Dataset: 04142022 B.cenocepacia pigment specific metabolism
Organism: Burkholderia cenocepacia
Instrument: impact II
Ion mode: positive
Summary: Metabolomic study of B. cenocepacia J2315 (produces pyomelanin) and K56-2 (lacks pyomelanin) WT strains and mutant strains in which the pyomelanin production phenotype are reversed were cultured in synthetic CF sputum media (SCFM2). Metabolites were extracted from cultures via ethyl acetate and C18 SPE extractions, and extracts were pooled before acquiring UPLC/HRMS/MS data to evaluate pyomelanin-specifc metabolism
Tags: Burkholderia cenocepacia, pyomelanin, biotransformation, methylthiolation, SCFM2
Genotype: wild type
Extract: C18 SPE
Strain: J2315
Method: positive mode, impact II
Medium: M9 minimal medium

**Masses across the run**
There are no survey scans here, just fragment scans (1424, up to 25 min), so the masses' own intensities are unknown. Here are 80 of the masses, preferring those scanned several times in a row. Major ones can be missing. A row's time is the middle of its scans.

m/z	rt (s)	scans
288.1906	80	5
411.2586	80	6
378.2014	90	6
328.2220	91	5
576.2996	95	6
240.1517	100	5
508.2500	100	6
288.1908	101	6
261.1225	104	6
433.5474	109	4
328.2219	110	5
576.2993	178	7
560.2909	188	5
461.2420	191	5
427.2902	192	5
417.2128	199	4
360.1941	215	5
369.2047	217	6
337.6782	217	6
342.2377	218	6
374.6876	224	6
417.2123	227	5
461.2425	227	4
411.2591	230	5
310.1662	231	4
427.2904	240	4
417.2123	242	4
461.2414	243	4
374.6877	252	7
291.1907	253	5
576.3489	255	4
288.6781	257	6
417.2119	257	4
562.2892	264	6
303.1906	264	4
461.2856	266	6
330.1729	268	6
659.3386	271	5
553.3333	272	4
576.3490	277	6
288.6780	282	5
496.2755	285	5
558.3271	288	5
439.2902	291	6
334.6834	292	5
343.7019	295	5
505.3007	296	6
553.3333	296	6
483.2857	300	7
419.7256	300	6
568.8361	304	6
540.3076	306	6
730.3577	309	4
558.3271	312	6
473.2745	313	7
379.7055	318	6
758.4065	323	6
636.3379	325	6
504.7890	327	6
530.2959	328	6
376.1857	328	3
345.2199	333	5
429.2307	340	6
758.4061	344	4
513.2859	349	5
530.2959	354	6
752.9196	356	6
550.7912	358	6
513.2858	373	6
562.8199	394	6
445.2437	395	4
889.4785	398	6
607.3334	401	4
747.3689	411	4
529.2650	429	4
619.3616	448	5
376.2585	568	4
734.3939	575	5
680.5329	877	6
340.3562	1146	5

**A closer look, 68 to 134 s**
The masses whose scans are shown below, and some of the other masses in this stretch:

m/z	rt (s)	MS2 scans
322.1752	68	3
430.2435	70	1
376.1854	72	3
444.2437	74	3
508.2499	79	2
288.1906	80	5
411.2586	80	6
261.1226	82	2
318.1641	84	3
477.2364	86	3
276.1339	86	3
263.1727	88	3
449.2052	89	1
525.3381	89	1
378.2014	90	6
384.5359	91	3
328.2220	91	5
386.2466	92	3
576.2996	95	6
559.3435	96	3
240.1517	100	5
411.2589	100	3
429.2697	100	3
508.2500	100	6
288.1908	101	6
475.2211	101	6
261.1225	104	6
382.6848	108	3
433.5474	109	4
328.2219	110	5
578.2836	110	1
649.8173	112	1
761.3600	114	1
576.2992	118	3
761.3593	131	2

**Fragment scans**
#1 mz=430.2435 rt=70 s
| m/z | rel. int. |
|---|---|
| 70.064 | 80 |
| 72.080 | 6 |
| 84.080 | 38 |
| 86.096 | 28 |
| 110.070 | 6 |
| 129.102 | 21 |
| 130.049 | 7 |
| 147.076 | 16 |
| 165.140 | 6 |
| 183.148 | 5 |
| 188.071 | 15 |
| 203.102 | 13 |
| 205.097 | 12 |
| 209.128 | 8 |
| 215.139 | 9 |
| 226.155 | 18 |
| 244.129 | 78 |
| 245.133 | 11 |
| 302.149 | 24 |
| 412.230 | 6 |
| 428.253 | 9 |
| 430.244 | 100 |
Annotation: Likely NCCCCC(N)C(=O)N1CCCC1C(=O)NC(Cc1c[nH]c2ccccc12)C(=O)O or a close isomer (C22H31N5O4, [M+H]+). Confidence 0.70.
Peak formulas, by exact mass:
70.064 C4H8N+
72.080 C4H10N+
84.080 C5H10N+
86.096 C5H12N+
110.070 C5H8N3+
129.102 C6H13N2O+
130.049 C5H8NO3+
147.076 C5H11N2O3+
183.148 C10H19N2O+
188.071 C11H10NO2+
203.102 C8H15N2O4+
205.097 C11H13N2O2+
209.128 C11H17N2O2+
244.129 C10H18N3O4+
302.149 C16H20N3O3+
430.244 C22H32N5O4+ (precursor)

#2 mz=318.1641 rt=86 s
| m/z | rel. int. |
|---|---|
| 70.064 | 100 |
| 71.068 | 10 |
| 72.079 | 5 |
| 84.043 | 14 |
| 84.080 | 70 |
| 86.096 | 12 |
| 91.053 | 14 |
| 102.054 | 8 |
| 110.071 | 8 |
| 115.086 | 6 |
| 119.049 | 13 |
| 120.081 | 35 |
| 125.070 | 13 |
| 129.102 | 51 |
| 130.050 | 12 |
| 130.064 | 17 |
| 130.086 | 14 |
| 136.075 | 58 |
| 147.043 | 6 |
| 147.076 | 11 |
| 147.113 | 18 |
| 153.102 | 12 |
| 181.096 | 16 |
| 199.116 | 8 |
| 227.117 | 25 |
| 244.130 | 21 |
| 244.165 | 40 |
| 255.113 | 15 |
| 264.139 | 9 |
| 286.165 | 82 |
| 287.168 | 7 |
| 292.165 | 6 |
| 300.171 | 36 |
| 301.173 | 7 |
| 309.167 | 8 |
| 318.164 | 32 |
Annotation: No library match. No confident formula. Small ions: 153.102 C8H13N2O+, 147.113 C6H15N2O2+, 147.076 C5H11N2O3+, 136.075 C8H10NO+, 130.086 C6H12NO2+, 130.064 C9H8N+, 130.050 C5H8NO3+, 129.102 C6H13N2O+, 125.070 C6H9N2O+, 120.081 C8H10N+, 115.086 C5H11N2O+, 110.071 C5H8N3+, 102.054 C4H8NO2+, 91.053 C7H7+, 86.096 C5H12N+, 84.080 C5H10N+, 84.043 C4H6NO+, 70.064 C4H8N+. Often a marker: 136.075 (tyrosine immonium), 130.064 (indole methylene), 120.081 (phenylalanine immonium); isomers are possible.

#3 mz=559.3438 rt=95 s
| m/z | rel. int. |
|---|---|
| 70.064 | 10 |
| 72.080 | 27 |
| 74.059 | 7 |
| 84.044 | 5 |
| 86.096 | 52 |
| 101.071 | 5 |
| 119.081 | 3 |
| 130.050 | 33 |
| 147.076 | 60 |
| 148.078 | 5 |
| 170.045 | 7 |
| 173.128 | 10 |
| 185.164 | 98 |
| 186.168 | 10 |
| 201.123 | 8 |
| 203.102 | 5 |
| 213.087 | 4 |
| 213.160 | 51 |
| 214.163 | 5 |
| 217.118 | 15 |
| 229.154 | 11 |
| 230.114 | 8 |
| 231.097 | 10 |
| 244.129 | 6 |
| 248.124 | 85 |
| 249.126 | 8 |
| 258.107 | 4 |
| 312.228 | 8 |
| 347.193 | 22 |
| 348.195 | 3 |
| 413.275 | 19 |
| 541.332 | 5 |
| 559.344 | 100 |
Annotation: C25H47N6O8+; most likely C25H46N6O8 as [M+H]+. No structure assigned. Confidence 0.99. Likely class: Carboxylic acids and derivatives.
Peak formulas, by exact mass:
70.064 C4H8N+
72.080 C4H10N+
74.059 C3H8NO+
84.044 C4H6NO+
86.096 C5H12N+
101.071 C4H9N2O+
130.050 C5H8NO3+
147.076 C5H11N2O3+
173.128 C8H17N2O2+
185.164 C10H21N2O+
201.123 C9H17N2O3+
213.160 C11H21N2O2+
217.118 C9H17N2O4+
229.154 C11H21N2O3+
244.129 C10H18N3O4+
248.124 C9H18N3O5+
258.107 C10H16N3O5+
312.228 C16H30N3O3+
413.275 C20H37N4O5+
541.332 C25H45N6O7+
559.344 C25H47N6O8+ (precursor)

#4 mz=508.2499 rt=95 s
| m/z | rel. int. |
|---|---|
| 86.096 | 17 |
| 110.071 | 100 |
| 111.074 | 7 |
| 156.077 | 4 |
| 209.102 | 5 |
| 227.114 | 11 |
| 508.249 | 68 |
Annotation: Ion formula C22H34N7O7+; adduct and structure open. Confidence 0.96. Likely class: Polypeptides.
Peak formulas, by exact mass:
86.096 C5H12N+
110.071 C5H8N3+
209.102 C9H13N4O2+
508.249 C22H34N7O7+ (precursor)

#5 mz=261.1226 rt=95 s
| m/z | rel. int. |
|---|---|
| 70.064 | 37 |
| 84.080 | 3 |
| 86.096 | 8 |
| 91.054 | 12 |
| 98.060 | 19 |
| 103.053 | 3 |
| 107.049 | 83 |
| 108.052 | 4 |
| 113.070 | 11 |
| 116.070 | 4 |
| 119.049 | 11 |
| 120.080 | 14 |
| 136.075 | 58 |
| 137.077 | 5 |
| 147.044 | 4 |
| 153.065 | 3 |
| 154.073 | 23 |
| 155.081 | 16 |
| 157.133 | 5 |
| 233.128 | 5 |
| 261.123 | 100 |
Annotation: [M+H]+, C14H16N2O3, O=C1C(Cc2ccc(O)cc2)N=C(O)C2CCCN12, cyclo(tyrosyl-prolyl) [level 2].
Peak formulas, by exact mass:
70.064 C4H8N+ pyrrolinium (proline/pyrrolidine immonium)
91.054 C7H7+ benzyl/tropylium
98.060 C5H8NO+
107.049 C7H7O+ hydroxybenzyl
113.070 C5H9N2O+
119.049 C8H7O+
136.075 C8H10NO+ tyrosine immonium
147.044 C9H7O2+
153.065 C7H9N2O2+
154.073 C7H10N2O2+•
155.081 C7H11N2O2+
233.128 C13H17N2O2+
261.123 C14H17N2O3+ (precursor)

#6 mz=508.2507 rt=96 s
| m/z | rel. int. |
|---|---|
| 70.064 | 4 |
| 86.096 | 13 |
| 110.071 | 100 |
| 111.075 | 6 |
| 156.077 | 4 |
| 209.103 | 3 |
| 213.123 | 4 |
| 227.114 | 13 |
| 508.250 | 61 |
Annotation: Ion formula C22H34N7O7+; adduct and structure open. Confidence 0.96. Likely class: Polypeptides.
Peak formulas, by exact mass:
86.096 C5H12N+
110.071 C5H8N3+
227.114 C11H17NO4+•
508.250 C22H34N7O7+ (precursor)

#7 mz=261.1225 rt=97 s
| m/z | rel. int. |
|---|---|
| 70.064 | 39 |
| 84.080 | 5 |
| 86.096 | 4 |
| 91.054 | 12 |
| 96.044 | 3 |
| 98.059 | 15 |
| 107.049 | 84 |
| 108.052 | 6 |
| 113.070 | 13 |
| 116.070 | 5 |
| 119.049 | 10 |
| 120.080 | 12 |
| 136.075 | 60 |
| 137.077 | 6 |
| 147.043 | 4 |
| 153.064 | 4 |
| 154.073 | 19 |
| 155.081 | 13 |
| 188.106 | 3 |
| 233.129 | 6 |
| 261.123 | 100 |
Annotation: cyclo(tyrosyl-prolyl), C14H16N2O3, [M+H]+, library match (level 2). SMILES c1cc(CC2N=C(O)C3CCCN3C2=O)ccc1O.
Peak formulas, by exact mass:
70.064 C4H8N+ pyrrolinium (proline/pyrrolidine immonium)
91.054 C7H7+ benzyl/tropylium
98.059 C5H8NO+
107.049 C7H7O+ hydroxybenzyl
113.070 C5H9N2O+
119.049 C8H7O+
136.075 C8H10NO+ tyrosine immonium
147.043 C9H7O2+
154.073 C7H10N2O2+•
155.081 C7H11N2O2+
188.106 C12H14NO+
261.123 C14H17N2O3+ (precursor)

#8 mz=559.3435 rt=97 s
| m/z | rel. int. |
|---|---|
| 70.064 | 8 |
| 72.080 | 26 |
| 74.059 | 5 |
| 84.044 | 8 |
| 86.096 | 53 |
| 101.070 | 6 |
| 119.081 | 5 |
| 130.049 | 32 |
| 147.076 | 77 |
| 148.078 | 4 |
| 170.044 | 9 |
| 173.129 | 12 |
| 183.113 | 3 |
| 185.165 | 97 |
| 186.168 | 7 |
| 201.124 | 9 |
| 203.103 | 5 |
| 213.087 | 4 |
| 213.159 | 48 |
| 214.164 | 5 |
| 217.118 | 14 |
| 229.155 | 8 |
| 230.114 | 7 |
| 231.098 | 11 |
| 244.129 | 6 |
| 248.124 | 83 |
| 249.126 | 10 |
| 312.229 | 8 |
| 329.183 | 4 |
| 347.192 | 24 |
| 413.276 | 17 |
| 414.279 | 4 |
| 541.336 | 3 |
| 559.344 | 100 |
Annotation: C25H47N6O8+; most likely C25H46N6O8 as [M+H]+. No structure assigned. Confidence 0.99. Likely class: Carboxylic acids and derivatives.
Peak formulas, by exact mass:
70.064 C4H8N+
72.080 C4H10N+
74.059 C3H8NO+
84.044 C4H6NO+
86.096 C5H12N+
101.070 C4H9N2O+
119.081 C4H11N2O2+
130.049 C5H8NO3+
147.076 C5H11N2O3+
170.044 C7H8NO4+
173.129 C8H17N2O2+
185.165 C10H21N2O+
213.159 C11H21N2O2+
231.098 C10H11N6O+
244.129 C10H18N3O4+
248.124 C9H18N3O5+
559.344 C25H47N6O8+ (precursor)

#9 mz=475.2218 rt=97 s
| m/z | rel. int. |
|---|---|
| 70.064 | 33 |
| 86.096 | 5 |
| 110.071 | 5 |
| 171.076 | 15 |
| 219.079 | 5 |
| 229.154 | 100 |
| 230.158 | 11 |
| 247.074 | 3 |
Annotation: Ion formula C20H35N4O7S+; adduct and structure open. Confidence 1.00.
Peak formulas, by exact mass:
70.064 C4H8N+
86.096 C5H12N+
110.071 C5H8N3+
171.076 C7H11N2O3+
229.154 C11H21N2O3+

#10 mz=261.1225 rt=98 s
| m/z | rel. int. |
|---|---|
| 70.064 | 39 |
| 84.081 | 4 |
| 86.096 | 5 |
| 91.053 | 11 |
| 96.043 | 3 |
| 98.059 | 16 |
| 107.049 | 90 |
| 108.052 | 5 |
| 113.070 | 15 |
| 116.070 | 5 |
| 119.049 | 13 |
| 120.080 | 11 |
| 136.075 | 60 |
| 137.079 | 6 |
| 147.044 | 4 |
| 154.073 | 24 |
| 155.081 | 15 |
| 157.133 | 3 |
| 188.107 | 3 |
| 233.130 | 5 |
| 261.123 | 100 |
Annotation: cyclo(tyrosyl-prolyl), C14H16N2O3, [M+H]+, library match (level 2). SMILES O=C1C(Cc2ccc(O)cc2)N=C(O)C2CCCN12.
Peak formulas, by exact mass:
70.064 C4H8N+ pyrrolinium (proline/pyrrolidine immonium)
91.053 C7H7+ benzyl/tropylium
98.059 C5H8NO+
107.049 C7H7O+ hydroxybenzyl
113.070 C5H9N2O+
119.049 C8H7O+
136.075 C8H10NO+ tyrosine immonium
147.044 C9H7O2+
154.073 C7H10N2O2+•
155.081 C7H11N2O2+
188.107 C12H14NO+
261.123 C14H17N2O3+ (precursor)

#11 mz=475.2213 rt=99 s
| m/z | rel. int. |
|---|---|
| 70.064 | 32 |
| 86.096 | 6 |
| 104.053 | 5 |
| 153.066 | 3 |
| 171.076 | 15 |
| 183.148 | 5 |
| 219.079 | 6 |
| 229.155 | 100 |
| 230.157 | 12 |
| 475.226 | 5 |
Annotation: Ion formula C20H35N4O7S+; adduct and structure open. Confidence 1.00.
Peak formulas, by exact mass:
70.064 C4H8N+
86.096 C5H12N+
104.053 C4H10NS+
171.076 C7H11N2O3+
183.148 C10H19N2O+
229.155 C11H21N2O3+

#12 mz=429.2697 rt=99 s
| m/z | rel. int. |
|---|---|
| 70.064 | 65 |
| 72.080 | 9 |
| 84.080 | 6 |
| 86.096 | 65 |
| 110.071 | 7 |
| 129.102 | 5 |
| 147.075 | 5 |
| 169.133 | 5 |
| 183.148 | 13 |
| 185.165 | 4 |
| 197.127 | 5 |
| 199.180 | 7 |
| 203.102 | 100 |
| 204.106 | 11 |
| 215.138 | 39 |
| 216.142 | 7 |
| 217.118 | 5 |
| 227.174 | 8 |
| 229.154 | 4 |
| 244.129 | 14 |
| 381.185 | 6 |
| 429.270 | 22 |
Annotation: C20H37N4O6+; most likely C20H36N4O6 as [M+H]+. No structure assigned. Confidence 0.99. Likely class: Polypeptides.
Peak formulas, by exact mass:
70.064 C4H8N+
72.080 C4H10N+
84.080 C5H10N+
86.096 C5H12N+
110.071 C5H8N3+
129.102 C6H13N2O+
169.133 C9H17N2O+
183.148 C10H19N2O+
197.127 C10H17N2O2+
199.180 C11H23N2O+
203.102 C8H15N2O4+
215.138 C10H19N2O3+
217.118 C9H17N2O4+
227.174 C12H23N2O2+
429.270 C20H37N4O6+ (precursor)
Chance of each structure for C20H36N4O6 [M+H]+:
CC(C)CC(N)C(=O)NC(CC(C)C)C(=O)N1CCCC1C(=O)NC(CO)C(=O)O (in silico) (0.05)
CCC(C)C(NC(=O)C(N)CC(C)C)C(=O)N1CCCC1C(=O)NC(CO)C(=O)O (in silico) (0.05)
CCC(C)C(N)C(=O)NC(C(=O)N1CCCC1C(=O)NC(CO)C(=O)O)C(C)CC (in silico) (0.03)
not listed (0.87)

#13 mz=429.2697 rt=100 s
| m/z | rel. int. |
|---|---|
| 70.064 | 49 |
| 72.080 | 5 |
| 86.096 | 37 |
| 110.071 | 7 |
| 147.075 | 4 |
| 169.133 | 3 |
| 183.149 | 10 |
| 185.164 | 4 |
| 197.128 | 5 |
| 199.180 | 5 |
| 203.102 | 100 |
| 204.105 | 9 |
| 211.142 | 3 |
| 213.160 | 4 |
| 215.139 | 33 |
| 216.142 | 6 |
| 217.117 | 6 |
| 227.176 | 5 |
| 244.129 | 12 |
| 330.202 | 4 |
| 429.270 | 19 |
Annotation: C20H37N4O6+; most likely C20H36N4O6 as [M+H]+. No structure assigned. Confidence 0.99. Likely class: Polypeptides.
Peak formulas, by exact mass:
70.064 C4H8N+
72.080 C4H10N+
86.096 C5H12N+
110.071 C5H8N3+
183.149 C10H19N2O+
185.164 C10H21N2O+
197.128 C10H17N2O2+
199.180 C11H23N2O+
203.102 C8H15N2O4+
215.139 C10H19N2O3+
217.117 C9H17N2O4+
244.129 C10H18N3O4+
429.270 C20H37N4O6+ (precursor)
Chance of each structure for C20H36N4O6 [M+H]+:
CC(C)CC(N)C(=O)NC(CC(C)C)C(=O)N1CCCC1C(=O)NC(CO)C(=O)O (in silico) (0.05)
CCC(C)C(NC(=O)C(N)CC(C)C)C(=O)N1CCCC1C(=O)NC(CO)C(=O)O (in silico) (0.05)
CCC(C)C(N)C(=O)NC(C(=O)N1CCCC1C(=O)NC(CO)C(=O)O)C(C)CC (in silico) (0.03)
not listed (0.87)

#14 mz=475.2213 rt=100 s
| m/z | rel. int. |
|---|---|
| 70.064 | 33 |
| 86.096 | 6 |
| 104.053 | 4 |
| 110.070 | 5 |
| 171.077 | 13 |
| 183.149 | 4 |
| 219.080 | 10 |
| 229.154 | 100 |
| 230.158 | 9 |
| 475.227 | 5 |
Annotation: Ion formula C20H35N4O7S+; adduct and structure open. Confidence 1.00.
Peak formulas, by exact mass:
70.064 C4H8N+
86.096 C5H12N+
104.053 C4H10NS+
110.070 C5H8N3+
171.077 C7H11N2O3+
219.080 C16H11O+
229.154 C11H21N2O3+

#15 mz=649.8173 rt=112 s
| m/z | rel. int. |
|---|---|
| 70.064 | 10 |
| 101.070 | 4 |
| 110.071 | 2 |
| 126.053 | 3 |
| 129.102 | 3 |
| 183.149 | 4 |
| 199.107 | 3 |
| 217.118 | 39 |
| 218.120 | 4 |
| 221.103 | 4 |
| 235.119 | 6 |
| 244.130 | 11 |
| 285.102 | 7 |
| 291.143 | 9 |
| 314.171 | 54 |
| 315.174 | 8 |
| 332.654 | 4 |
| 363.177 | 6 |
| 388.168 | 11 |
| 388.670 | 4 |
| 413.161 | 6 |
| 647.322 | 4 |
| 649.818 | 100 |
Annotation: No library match. No confident formula. Small ions: 129.102 C6H13N2O+, 101.070 C4H9N2O+.

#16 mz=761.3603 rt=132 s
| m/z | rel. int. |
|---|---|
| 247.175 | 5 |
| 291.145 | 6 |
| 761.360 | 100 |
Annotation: Best ion formula, uncertain: C29H54N8NaO14+. This ion alone may not settle the call. Confidence 0.56.
Peak formulas, by exact mass:
247.175 C10H23N4O3+
761.360 C29H54N8NaO14+ (precursor)

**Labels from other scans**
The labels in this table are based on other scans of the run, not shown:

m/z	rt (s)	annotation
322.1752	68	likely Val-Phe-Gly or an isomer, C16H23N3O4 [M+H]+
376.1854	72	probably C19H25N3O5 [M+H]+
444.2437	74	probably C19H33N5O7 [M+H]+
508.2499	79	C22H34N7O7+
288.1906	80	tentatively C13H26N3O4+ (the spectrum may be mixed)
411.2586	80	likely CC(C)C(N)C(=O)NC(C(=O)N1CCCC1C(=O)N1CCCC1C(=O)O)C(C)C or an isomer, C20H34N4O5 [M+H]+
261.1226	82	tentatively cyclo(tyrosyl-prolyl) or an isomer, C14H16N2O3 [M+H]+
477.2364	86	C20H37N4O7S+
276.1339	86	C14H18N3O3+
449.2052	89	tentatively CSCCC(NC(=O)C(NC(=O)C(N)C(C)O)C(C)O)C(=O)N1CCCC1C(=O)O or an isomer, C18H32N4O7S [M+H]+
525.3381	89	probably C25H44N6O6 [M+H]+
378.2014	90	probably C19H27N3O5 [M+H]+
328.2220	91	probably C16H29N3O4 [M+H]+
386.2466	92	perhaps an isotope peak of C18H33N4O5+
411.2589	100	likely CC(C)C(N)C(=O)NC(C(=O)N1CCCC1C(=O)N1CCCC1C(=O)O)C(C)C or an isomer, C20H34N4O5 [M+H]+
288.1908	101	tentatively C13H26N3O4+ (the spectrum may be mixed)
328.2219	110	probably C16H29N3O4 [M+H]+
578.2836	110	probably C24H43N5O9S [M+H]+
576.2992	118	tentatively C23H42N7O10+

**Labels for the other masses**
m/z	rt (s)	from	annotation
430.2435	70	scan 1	likely NCCCCC(N)C(=O)N1CCCC1C(=O)NC(Cc1c[nH]c2ccccc12)C(=O)O or an isomer, C22H31N5O4 [M+H]+
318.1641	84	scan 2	unlabelled
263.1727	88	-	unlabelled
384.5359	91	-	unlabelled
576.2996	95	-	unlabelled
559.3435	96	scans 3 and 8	probably C25H46N6O8 [M+H]+
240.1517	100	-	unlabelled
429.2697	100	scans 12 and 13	probably C20H36N4O6 [M+H]+
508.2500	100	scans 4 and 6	C22H34N7O7+
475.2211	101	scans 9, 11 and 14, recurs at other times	C20H35N4O7S+ (perhaps background, or a peak's tail)
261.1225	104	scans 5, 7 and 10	putatively cyclo(tyrosyl-prolyl), C14H16N2O3 [M+H]+
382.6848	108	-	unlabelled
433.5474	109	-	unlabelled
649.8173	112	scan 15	unlabelled
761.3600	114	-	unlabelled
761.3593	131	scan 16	tentatively C29H54N8NaO14+